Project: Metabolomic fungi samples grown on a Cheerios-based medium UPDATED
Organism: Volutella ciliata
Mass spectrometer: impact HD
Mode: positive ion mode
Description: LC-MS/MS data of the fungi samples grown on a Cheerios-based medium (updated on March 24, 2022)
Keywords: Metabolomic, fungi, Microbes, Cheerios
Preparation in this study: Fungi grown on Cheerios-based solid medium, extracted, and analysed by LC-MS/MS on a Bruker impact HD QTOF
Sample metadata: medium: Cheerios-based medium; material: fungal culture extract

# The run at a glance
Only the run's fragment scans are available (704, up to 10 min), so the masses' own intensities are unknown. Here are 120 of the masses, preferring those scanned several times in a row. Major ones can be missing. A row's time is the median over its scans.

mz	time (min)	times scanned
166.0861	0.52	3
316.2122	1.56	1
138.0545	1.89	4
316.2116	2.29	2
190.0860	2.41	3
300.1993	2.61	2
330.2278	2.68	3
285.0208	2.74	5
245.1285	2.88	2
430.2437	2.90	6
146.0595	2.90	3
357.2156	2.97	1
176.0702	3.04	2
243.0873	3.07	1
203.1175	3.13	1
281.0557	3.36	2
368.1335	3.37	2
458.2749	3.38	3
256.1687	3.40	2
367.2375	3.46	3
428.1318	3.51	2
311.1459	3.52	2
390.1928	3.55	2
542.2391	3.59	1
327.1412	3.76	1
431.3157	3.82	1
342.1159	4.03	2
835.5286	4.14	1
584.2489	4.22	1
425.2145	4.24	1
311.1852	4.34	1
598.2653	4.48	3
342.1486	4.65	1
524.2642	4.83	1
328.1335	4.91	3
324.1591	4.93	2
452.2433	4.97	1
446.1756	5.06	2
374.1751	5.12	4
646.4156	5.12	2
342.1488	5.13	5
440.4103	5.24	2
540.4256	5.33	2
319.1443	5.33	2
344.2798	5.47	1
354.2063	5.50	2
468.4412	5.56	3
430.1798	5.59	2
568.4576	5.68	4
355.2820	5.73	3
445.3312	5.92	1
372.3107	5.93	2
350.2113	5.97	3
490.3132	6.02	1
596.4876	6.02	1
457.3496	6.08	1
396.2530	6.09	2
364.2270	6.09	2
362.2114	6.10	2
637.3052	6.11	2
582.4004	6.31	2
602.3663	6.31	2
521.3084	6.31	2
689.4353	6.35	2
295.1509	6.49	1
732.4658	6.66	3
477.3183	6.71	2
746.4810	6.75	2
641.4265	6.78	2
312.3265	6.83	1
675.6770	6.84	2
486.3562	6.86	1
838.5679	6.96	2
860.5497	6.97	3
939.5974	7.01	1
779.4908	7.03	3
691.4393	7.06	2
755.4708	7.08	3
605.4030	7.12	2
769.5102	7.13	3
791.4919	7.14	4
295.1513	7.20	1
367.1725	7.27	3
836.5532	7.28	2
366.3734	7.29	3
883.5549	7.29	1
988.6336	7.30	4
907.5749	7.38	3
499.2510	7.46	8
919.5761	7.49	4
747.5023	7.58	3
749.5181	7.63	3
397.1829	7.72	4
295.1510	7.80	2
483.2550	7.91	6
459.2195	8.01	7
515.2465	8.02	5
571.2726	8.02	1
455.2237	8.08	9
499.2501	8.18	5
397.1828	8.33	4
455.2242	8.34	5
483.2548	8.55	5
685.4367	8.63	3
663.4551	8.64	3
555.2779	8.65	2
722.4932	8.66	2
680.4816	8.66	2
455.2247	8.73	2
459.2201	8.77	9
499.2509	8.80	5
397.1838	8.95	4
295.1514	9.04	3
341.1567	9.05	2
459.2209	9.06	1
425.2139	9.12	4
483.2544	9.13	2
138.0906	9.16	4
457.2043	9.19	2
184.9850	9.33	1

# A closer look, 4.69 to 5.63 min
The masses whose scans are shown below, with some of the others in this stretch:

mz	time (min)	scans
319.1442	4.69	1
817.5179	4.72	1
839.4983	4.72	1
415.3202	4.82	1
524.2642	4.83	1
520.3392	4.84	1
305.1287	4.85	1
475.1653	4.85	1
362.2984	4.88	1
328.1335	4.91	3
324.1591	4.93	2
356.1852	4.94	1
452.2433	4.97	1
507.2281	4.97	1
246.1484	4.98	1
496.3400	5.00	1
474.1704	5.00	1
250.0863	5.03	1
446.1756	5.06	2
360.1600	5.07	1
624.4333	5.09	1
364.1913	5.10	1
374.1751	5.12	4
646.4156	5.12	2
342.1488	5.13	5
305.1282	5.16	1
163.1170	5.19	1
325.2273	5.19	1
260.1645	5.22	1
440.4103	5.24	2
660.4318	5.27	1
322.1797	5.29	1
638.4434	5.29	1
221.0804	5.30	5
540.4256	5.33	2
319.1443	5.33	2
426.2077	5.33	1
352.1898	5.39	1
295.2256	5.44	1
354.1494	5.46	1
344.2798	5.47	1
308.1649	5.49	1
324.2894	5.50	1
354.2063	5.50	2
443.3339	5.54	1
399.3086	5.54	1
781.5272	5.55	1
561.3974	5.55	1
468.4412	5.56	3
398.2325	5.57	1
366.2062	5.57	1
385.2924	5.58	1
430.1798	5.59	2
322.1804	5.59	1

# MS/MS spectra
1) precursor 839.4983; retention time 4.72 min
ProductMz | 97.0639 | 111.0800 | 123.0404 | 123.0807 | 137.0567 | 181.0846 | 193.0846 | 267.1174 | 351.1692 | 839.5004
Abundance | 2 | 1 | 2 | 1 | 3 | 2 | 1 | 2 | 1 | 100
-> Low-mass fragments fit 111.0800 C7H11O+. No formula scored well. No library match.

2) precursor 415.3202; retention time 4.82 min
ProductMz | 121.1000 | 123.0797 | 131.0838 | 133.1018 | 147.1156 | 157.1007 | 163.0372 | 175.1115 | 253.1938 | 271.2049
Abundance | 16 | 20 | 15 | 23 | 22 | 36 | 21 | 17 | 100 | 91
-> C27H42O3, [M+H]+: diosgenin or an isomer (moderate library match). CC1CCC2(OC1)OC1CC3C4CC=C5CC(O)CCC5(C)C4CCC3(C)C1C2C. Belongs to Lipids and lipid-like molecules / Prenol lipids.
Peak formulas, by exact mass: 121.1000: C9H13+ | 147.1156: C11H15+ | 157.1007: C12H13+ | 175.1115: C12H15O+ | 253.1938: C19H25+ (C8H18O3 lost) | 271.2049: C19H27O+ (C8H16O2 lost)

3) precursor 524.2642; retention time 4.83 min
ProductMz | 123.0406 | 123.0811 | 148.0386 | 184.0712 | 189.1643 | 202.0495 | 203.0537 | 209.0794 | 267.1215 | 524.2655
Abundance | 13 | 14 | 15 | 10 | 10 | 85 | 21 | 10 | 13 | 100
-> No formula scored well. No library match.

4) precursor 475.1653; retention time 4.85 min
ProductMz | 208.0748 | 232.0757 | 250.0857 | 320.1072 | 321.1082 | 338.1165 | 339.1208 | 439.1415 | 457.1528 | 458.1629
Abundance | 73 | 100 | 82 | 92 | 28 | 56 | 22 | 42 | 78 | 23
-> Mass differences fit H2O to 457.1528, 2 H2O to 439.1415. No formula scored well. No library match.

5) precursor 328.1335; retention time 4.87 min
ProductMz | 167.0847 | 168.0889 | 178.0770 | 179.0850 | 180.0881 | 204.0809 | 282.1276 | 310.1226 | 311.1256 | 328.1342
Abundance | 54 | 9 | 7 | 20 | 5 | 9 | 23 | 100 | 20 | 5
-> Likely formula C22H17NO2 ([M+H]+, ion C22H18NO2+).
Peak formulas, by exact mass: 167.0847: C13H11+ (C9H7NO2 lost) | 179.0850: C14H11+ (C8H7NO2 lost) | 204.0809: C15H10N+ (C7H8O2 lost) | 282.1276: C21H16N+ (CH2O2 lost) | 310.1226: C22H16NO+ (H2O lost) | 328.1342: precursor

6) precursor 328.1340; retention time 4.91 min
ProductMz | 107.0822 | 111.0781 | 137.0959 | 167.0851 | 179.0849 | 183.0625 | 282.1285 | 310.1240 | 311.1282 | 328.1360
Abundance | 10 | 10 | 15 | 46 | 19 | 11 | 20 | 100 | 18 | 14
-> Ion formula C22H18NO2+; adduct and structure open. This scan alone may not settle the call.

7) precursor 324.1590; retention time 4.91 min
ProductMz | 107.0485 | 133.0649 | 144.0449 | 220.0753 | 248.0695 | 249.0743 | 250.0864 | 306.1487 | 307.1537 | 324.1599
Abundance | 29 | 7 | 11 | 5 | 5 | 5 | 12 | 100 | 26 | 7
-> Likely formula C20H21NO3 ([M+H]+, ion C20H22NO3+).
Peak formulas, by exact mass: 107.0485: C7H7O+ | 133.0649: C9H9O+ (C11H13NO2 lost) | 220.0753: C15H10NO+ (C5H12O2 lost) | 250.0864: C16H12NO2+ (C4H10O lost) | 306.1487: C20H20NO2+ (H2O lost) | 324.1599: precursor

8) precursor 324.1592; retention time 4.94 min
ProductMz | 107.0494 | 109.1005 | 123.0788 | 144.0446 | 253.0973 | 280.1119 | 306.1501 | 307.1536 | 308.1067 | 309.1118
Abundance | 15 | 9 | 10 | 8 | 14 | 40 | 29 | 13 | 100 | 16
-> Ion formula probably C20H22NO3+. Some main peaks are unassigned, so the spectrum may be mixed.

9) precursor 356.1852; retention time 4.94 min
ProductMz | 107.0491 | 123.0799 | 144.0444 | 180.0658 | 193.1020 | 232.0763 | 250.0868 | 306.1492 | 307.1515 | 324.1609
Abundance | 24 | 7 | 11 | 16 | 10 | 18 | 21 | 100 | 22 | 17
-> Ion formula C21H26NO4+; adduct and structure open.
Peak formulas, by exact mass: 107.0491: C7H7O+ | 144.0444: C9H6NO+ | 306.1492: C20H20NO2+

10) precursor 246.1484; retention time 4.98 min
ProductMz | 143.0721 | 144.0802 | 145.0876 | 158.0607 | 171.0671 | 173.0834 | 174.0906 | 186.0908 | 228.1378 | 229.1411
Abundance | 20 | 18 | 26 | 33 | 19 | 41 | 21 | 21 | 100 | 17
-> Ion formula C15H20NO2+; adduct and structure open.
Possible structures for C15H19NO2 [M+H]+ (probability): Sterostrein M, CC1(C)CC2C(=O)c3cnccc3C(C)(O)C2C1, p=0.14 | CC1C(=O)c2[nH]cc(CO)c2C2=CC(C)(C)CC21, p=0.04 | something else, p=0.82
Peak formulas, by exact mass: 143.0721: C10H9N+• | 144.0802: C10H10N+ (C5H10O2 lost) | 145.0876: C10H11N+• | 171.0671: C11H9NO+• | 173.0834: C11H11NO+• | 174.0906: C11H12NO+ (C4H8O lost) | 186.0908: C12H12NO+ (C3H8O lost) | 228.1378: C15H18NO+ (H2O lost)

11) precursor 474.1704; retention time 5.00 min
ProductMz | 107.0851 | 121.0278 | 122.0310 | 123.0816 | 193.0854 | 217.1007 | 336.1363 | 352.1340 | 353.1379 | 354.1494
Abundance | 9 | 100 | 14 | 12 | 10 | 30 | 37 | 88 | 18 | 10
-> Low-mass fragments fit 107.0851 C8H11+. No formula scored well. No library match.

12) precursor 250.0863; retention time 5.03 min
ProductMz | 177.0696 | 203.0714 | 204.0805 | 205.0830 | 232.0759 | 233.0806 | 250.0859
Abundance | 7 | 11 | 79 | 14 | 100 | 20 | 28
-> Ion formula C16H12NO2+; adduct and structure open.
Peak formulas, by exact mass: 177.0696: C14H9+ (C2H3NO2 lost) | 203.0714: C15H9N+• | 204.0805: C15H10N+ (CH2O2 lost) | 232.0759: C16H10NO+ (H2O lost) | 250.0859: precursor

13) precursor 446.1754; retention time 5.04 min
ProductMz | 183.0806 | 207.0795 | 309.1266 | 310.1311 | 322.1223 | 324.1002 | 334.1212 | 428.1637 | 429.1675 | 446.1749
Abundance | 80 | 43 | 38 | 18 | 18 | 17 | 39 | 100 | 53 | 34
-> Mass differences fit H2O to 428.1637. No formula scored well. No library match.

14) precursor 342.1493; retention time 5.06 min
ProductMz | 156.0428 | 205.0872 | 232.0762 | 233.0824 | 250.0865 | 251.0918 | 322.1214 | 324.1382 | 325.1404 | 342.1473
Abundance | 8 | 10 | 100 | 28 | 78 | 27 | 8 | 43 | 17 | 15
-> Likely formula C23H19NO2 ([M+H]+, ion C23H20NO2+).
Peak formulas, by exact mass: 156.0428: C10H6NO+ (C13H14O lost) | 250.0865: C16H12NO2+ (C7H8 lost) | 324.1382: C23H18NO+ (H2O lost) | 342.1473: precursor

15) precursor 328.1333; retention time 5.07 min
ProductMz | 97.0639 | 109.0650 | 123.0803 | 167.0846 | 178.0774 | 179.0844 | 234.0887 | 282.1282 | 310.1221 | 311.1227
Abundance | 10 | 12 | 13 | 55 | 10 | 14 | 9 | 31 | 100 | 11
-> Ion formula probably C22H18NO2+. This scan alone may not settle the call.
Peak formulas, by exact mass: 97.0639: C6H9O+ | 109.0650: C7H9O+ | 167.0846: C13H11+ (C9H7NO2 lost) | 179.0844: C14H11+ (C8H7NO2 lost) | 310.1221: C22H16NO+ (H2O lost)

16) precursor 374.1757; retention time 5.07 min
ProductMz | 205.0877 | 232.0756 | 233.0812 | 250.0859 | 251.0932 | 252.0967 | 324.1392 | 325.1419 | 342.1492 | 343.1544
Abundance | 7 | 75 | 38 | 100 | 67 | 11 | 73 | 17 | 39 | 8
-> Likely formula C24H23NO3 ([M+H]+, ion C24H24NO3+).
Peak formulas, by exact mass: 232.0756: C16H10NO+ (C8H14O2 lost) | 250.0859: C16H12NO2+ (C8H12O lost) | 251.0932: C16H13NO2+• | 342.1492: C23H20NO2+ (CH4O lost)

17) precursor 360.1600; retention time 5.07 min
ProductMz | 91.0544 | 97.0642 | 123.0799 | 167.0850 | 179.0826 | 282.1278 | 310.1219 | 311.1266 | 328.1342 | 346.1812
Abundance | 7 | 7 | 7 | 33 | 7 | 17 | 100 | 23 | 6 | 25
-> Ion formula probably C23H22NO3+. This ion alone may not settle the call.
Peak formulas, by exact mass: 91.0544: C7H7+ | 97.0642: C6H9O+ | 167.0850: C13H11+ (C10H11NO3 lost) | 282.1278: C21H16N+ (C2H6O3 lost) | 310.1219: C22H16NO+

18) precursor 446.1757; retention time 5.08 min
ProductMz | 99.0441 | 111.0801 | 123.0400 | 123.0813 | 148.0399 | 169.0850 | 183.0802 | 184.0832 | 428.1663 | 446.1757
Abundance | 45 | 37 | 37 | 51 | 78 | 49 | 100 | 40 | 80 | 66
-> Ion formula probably C25H29NNaO3S+.
Possible structures for C25H29NO3S [M+Na]+ (probability): Cc1cc(C)c(S(=O)(=O)N(Cc2ccccc2)C(C)C(O)c2ccccc2)c(C)c1, p=0.39 | something else, p=0.61
Peak formulas, by exact mass: 99.0441: C5H7O2+ | 111.0801: C7H11O+ | 169.0850: C9H13O3+ | 446.1757: precursor

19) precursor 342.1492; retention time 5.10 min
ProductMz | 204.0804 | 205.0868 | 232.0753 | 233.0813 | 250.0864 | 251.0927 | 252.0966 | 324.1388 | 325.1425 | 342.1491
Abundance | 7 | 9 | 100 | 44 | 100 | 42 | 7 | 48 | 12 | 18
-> Likely formula C23H19NO2 ([M+H]+, ion C23H20NO2+).
Peak formulas, by exact mass: 204.0804: C15H10N+ (C8H10O2 lost) | 232.0753: C16H10NO+ (C7H10O lost) | 250.0864: C16H12NO2+ (C7H8 lost) | 342.1491: precursor

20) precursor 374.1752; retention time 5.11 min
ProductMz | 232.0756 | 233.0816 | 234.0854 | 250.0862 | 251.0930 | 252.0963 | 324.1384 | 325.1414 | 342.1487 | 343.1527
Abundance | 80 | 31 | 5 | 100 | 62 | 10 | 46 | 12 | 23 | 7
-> Likely formula C24H23NO3 ([M+H]+, ion C24H24NO3+).
Peak formulas, by exact mass: 232.0756: C16H10NO+ (C8H14O2 lost) | 250.0862: C16H12NO2+ (C8H12O lost) | 251.0930: C16H13NO2+• | 324.1384: C23H18NO+ | 342.1487: C23H20NO2+ (CH4O lost)

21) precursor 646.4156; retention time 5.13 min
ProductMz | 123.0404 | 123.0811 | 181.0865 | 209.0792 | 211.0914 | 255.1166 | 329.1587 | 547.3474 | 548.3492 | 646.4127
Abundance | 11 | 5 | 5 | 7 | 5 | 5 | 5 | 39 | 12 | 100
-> Likely formula C32H57N5O7 ([M+Na]+, ion C32H57N5NaO7+). This ion alone may not settle the call.
Peak formulas, by exact mass: 211.0914: C6H15N2O6+ | 547.3474: C29H47N4O6+ | 646.4127: precursor

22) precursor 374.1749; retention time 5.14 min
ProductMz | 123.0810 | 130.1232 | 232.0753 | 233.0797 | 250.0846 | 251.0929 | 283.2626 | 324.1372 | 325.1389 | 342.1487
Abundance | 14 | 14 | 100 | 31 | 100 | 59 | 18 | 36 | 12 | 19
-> Likely formula C24H23NO3 ([M+H]+, ion C24H24NO3+).
Peak formulas, by exact mass: 232.0753: C16H10NO+ (C8H14O2 lost) | 250.0846: C16H12NO2+ (C8H12O lost) | 251.0929: C16H13NO2+• | 324.1372: C23H18NO+ | 342.1487: C23H20NO2+ (CH4O lost)

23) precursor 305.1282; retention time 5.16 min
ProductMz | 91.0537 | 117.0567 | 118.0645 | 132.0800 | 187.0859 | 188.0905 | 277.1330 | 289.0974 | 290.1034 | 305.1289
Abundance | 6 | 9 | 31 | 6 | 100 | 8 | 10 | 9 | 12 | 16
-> Likely formula C19H16N2O2 ([M+H]+, ion C19H17N2O2+). Class: Diazines.
Possible structures for C19H16N2O2 [M+H]+ (probability): 3,6-dibenzylidene-5-methoxypyrazin-2-one, COc1nc(=Cc2ccccc2)c(=O)[nH]c1=Cc1ccccc1, p=0.48 | 3,6-dibenzylidene-1-methylpiperazine-2,5-dione, Cn1c(=Cc2ccccc2)c(O)nc(=Cc2ccccc2)c1=O, p=0.04 | something else, p=0.48
Peak formulas, by exact mass: 91.0537: C7H7+ | 118.0645: C8H8N+ (C11H9NO2 lost) | 132.0800: C9H10N+ (C10H7NO2 lost) | 187.0859: C11H11N2O+ (C8H6O lost) | 277.1330: C18H17N2O+ (CO lost) | 289.0974: C18H13N2O2+ (CH4 lost) | 290.1034: C18H14N2O2+• | 305.1289: precursor

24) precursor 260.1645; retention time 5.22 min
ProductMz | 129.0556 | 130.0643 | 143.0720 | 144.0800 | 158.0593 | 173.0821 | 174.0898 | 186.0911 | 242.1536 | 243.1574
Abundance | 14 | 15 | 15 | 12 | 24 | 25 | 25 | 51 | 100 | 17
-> Likely formula C16H21NO2 ([M+H]+, ion C16H22NO2+).
Peak formulas, by exact mass: 130.0643: C9H8N+ (C7H14O2 lost) | 143.0720: C10H9N+• | 144.0800: C10H10N+ (C6H12O2 lost) | 158.0593: C10H8NO+ (C6H14O lost) | 173.0821: C11H11NO+• | 174.0898: C11H12NO+ (C5H10O lost) | 186.0911: C12H12NO+ (C4H10O lost) | 242.1536: C16H20NO+ (H2O lost)

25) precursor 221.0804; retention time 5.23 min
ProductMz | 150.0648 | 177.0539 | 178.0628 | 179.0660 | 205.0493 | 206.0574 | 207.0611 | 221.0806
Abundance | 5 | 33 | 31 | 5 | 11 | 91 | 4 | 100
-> Ion formula probably C12H13O4+. This spectrum alone may not be enough to confirm it.
Possible structures for C12H12O4 [M+H]+ (probability): Eugenitin, COc1cc2oc(C)cc(=O)c2c(O)c1C, p=0.20 | 2,6-dimethyl-5-methoxyl-7-hydroxylchromone, COc1c(C)c(O)cc2oc(C)cc(=O)c12, p=0.03 | something else, p=0.77
Peak formulas, by exact mass: 177.0539: C10H9O3+ (C2H4O lost) | 205.0493: C11H9O4+ (CH4 lost) | 206.0574: C11H10O4+• | 221.0806: precursor

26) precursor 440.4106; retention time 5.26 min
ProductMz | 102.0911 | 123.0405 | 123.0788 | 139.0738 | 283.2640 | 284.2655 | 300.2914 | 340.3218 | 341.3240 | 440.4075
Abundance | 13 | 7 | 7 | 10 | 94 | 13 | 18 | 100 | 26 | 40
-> Ion formula probably C27H54NO3+. This scan alone may not settle the call.

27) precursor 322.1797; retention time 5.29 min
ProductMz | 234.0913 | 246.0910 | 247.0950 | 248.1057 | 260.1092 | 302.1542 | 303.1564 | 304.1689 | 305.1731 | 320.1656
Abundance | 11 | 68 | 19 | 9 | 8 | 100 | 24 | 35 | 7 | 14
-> Likely formula C21H23NO2 ([M+H]+, ion C21H24NO2+).

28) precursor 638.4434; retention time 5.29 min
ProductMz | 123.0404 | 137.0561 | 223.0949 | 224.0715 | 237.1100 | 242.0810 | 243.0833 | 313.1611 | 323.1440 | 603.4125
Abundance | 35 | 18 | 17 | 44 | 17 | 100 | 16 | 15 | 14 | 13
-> No formula scored well. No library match.

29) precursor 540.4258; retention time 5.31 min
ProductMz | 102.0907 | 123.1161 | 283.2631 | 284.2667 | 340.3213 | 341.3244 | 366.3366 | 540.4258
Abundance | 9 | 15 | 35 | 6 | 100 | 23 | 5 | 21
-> Likely formula C31H57NO6 ([M+H]+, ion C31H58NO6+). Class: Fatty Acyls.
Possible structures for C31H57NO6 [M+H]+ (probability): CCCCCCCCCCCCCCCC(=O)OCCN1C(C)(C)CC(OC(=O)CCC(=O)O)CC1(C)C (in silico), p=0.23 | something else, p=0.77
Peak formulas, by exact mass: 102.0907: C5H12NO+ | 123.1161: C9H15+ | 283.2631: C18H35O2+ | 340.3213: C21H42NO2+ | 366.3366: C23H44NO2+ (C8H14O4 lost) | 540.4258: precursor

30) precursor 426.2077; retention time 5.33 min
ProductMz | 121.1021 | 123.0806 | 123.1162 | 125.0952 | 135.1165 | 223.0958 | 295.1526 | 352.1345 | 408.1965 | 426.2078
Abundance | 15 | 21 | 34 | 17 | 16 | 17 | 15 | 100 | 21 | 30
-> Mass differences fit H2O to 408.1965. Low-mass fragments fit 135.1165 C10H15+, 123.1162 C9H15+. No formula scored well. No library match.

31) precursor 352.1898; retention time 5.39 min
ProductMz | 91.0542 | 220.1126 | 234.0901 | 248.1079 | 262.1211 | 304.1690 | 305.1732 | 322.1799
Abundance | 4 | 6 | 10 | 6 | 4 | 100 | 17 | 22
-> Ranked ion formulas (unconfirmed): C22H26NO3+ 0.69. If C22H26NO3+: assigned product ions: 322.1799 C21H24NO2+, 304.1690 C21H22NO+, 262.1211 C18H16NO+, 234.0901 C16H12NO+, 91.0542 C7H7+. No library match.

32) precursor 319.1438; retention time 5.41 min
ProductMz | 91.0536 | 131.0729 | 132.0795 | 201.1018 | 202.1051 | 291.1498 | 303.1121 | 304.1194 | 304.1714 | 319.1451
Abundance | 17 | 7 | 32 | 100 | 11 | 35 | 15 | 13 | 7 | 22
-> Likely formula C20H18N2O2 ([M+H]+, ion C20H19N2O2+). Class: Diazines.
Possible structures for C20H18N2O2 [M+H]+ (probability): 3,6-dibenzylidene-1,4-dimethylpiperazine-2,5-dione, Cn1c(=O)c(=Cc2ccccc2)n(C)c(=O)c1=Cc1ccccc1, p=0.12 | 3,6-dibenzylidene-5-methoxy-1-methylpyrazin-2-one, COc1nc(=Cc2ccccc2)c(=O)n(C)c1=Cc1ccccc1 (in silico), p=0.12 | something else, p=0.76
Peak formulas, by exact mass: 91.0536: C7H7+ | 132.0795: C9H10N+ (C11H9NO2 lost) | 201.1018: C12H13N2O+ (C8H6O lost) | 303.1121: C19H15N2O2+ (CH4 lost) | 304.1194: C19H16N2O2+• | 319.1451: precursor

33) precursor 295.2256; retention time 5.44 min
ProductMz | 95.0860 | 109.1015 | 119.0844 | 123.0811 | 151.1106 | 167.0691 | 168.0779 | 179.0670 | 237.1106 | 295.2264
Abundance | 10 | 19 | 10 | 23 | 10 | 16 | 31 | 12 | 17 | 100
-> Ion formula probably C18H31O3+.

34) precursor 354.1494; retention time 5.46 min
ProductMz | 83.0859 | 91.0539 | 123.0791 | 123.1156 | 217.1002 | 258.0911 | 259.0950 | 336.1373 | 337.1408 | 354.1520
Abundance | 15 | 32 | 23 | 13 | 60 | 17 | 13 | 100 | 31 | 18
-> Mass differences fit H2O to 336.1373. Low-mass fragments fit 123.1156 C9H15+, 91.0539 C7H7+, 83.0859 C6H11+. Commonly read as 91.0539 (benzyl or tropylium), though other structures fit. No formula scored well. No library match.

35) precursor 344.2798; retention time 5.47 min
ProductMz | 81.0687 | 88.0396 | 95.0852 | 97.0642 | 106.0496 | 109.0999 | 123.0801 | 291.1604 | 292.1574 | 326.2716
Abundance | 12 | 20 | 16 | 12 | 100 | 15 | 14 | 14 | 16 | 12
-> Ion formula C19H38NO4+; adduct and structure open. Class: Carboxylic acids and derivatives.
Peak formulas, by exact mass: 81.0687: C6H9+ | 88.0396: C3H6NO2+ | 95.0852: C7H11+ | 97.0642: C6H9O+ | 106.0496: C3H8NO3+ | 109.0999: C8H13+

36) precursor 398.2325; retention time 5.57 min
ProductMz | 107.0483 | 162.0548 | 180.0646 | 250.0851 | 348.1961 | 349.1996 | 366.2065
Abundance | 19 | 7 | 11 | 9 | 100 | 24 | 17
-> Ion formula probably C24H32NO4+.
Peak formulas, by exact mass: 107.0483: C7H7O+ | 162.0548: C9H8NO2+ | 180.0646: C9H10NO3+ | 348.1961: C23H26NO2+ | 366.2065: C23H28NO3+ (CH4O lost)

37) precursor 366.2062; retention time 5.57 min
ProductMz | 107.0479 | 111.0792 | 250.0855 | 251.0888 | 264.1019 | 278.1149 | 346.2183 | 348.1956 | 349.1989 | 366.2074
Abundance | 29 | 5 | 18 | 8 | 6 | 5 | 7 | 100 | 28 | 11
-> Ion formula C23H28NO3+; adduct and structure open.
Peak formulas, by exact mass: 107.0479: C7H7O+ | 111.0792: C7H11O+ | 250.0855: C16H12NO2+ (C7H16O lost) | 264.1019: C17H14NO2+ (C6H14O lost) | 278.1149: C18H16NO2+ (C5H12O lost) | 348.1956: C23H26NO2+ (H2O lost) | 366.2074: precursor

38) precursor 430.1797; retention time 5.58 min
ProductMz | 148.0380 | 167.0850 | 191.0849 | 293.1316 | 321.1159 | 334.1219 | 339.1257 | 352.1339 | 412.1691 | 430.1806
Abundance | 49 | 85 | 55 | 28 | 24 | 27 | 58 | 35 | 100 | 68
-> Formula C22H27N3O4S ([M+H]+), rings plus double bonds: 11. No structure assigned.
Peak formulas, by exact mass: 148.0380: C8H6NO2+ | 293.1316: C15H21N2O2S+ (C7H7NO2 lost) | 321.1159: C20H19NOS+• | 339.1257: C20H21NO2S+• | 352.1339: C21H22NO2S+ (CH6N2O2 lost) | 412.1691: C22H26N3O3S+ (H2O lost) | 430.1806: precursor

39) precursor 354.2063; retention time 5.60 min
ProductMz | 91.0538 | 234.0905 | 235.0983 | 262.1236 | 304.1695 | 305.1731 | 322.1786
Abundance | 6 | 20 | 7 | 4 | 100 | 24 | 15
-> Ion formula C22H28NO3+; adduct and structure open.
Peak formulas, by exact mass: 91.0538: C7H7+ | 304.1695: C21H22NO+ | 322.1786: C21H24NO2+ (CH4O lost)

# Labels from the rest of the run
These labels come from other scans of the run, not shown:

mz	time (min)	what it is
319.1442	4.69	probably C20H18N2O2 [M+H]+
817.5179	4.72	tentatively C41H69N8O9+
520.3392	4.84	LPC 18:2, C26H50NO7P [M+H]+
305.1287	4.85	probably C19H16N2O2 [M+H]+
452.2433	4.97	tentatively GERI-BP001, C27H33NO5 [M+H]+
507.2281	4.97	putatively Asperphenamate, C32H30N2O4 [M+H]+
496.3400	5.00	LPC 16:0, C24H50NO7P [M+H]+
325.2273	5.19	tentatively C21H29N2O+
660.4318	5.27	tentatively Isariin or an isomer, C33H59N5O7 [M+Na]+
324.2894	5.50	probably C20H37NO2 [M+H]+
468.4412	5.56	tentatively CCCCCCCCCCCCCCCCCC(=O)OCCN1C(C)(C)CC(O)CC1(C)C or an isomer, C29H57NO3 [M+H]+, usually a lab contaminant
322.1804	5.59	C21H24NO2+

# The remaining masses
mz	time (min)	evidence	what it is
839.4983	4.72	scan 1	unassigned
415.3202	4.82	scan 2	tentatively diosgenin or an isomer, C27H42O3 [M+H]+
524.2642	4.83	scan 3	unassigned
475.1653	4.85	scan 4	unassigned
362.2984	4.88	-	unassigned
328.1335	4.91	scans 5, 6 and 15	probably C22H17NO2 [M+H]+
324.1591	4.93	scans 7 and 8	probably C20H21NO3 [M+H]+
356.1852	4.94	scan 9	C21H26NO4+
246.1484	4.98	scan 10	C15H20NO2+
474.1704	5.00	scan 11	unassigned
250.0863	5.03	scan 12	C16H12NO2+
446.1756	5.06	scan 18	tentatively C25H29NNaO3S+
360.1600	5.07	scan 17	tentatively C23H22NO3+
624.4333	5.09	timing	probably [M+H]+ of the molecule that gives 646.4156 (C32H57N5O7)
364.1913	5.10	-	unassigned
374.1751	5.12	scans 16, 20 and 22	probably C24H23NO3 [M+H]+
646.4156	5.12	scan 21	probably C32H57N5O7 [M+Na]+
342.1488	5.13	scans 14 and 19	probably C23H19NO2 [M+H]+
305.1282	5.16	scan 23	probably C19H16N2O2 [M+H]+
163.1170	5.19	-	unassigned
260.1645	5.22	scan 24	probably C16H21NO2 [M+H]+
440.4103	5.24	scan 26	tentatively C27H54NO3+
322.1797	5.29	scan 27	probably C21H23NO2 [M+H]+
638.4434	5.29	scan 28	unassigned
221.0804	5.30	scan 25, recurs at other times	tentatively C12H13O4+ (perhaps background, or a peak's tail)
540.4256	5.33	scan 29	probably C31H57NO6 [M+H]+
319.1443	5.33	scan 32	probably C20H18N2O2 [M+H]+
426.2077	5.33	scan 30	unassigned
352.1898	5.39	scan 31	unassigned
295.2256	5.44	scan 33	tentatively C18H31O3+
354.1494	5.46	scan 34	unassigned
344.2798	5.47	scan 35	C19H38NO4+
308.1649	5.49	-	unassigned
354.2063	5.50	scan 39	C22H28NO3+
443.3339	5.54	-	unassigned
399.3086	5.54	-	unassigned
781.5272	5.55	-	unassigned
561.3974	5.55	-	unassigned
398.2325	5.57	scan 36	tentatively C24H32NO4+
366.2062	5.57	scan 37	C23H28NO3+
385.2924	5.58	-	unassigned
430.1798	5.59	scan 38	probably C22H27N3O4S [M+H]+

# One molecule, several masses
- At 5.12 min, 2 masses probably come from one molecule, C32H57N5O7: 646.4156 [M+Na]+ and 624.4333 [M+H]+.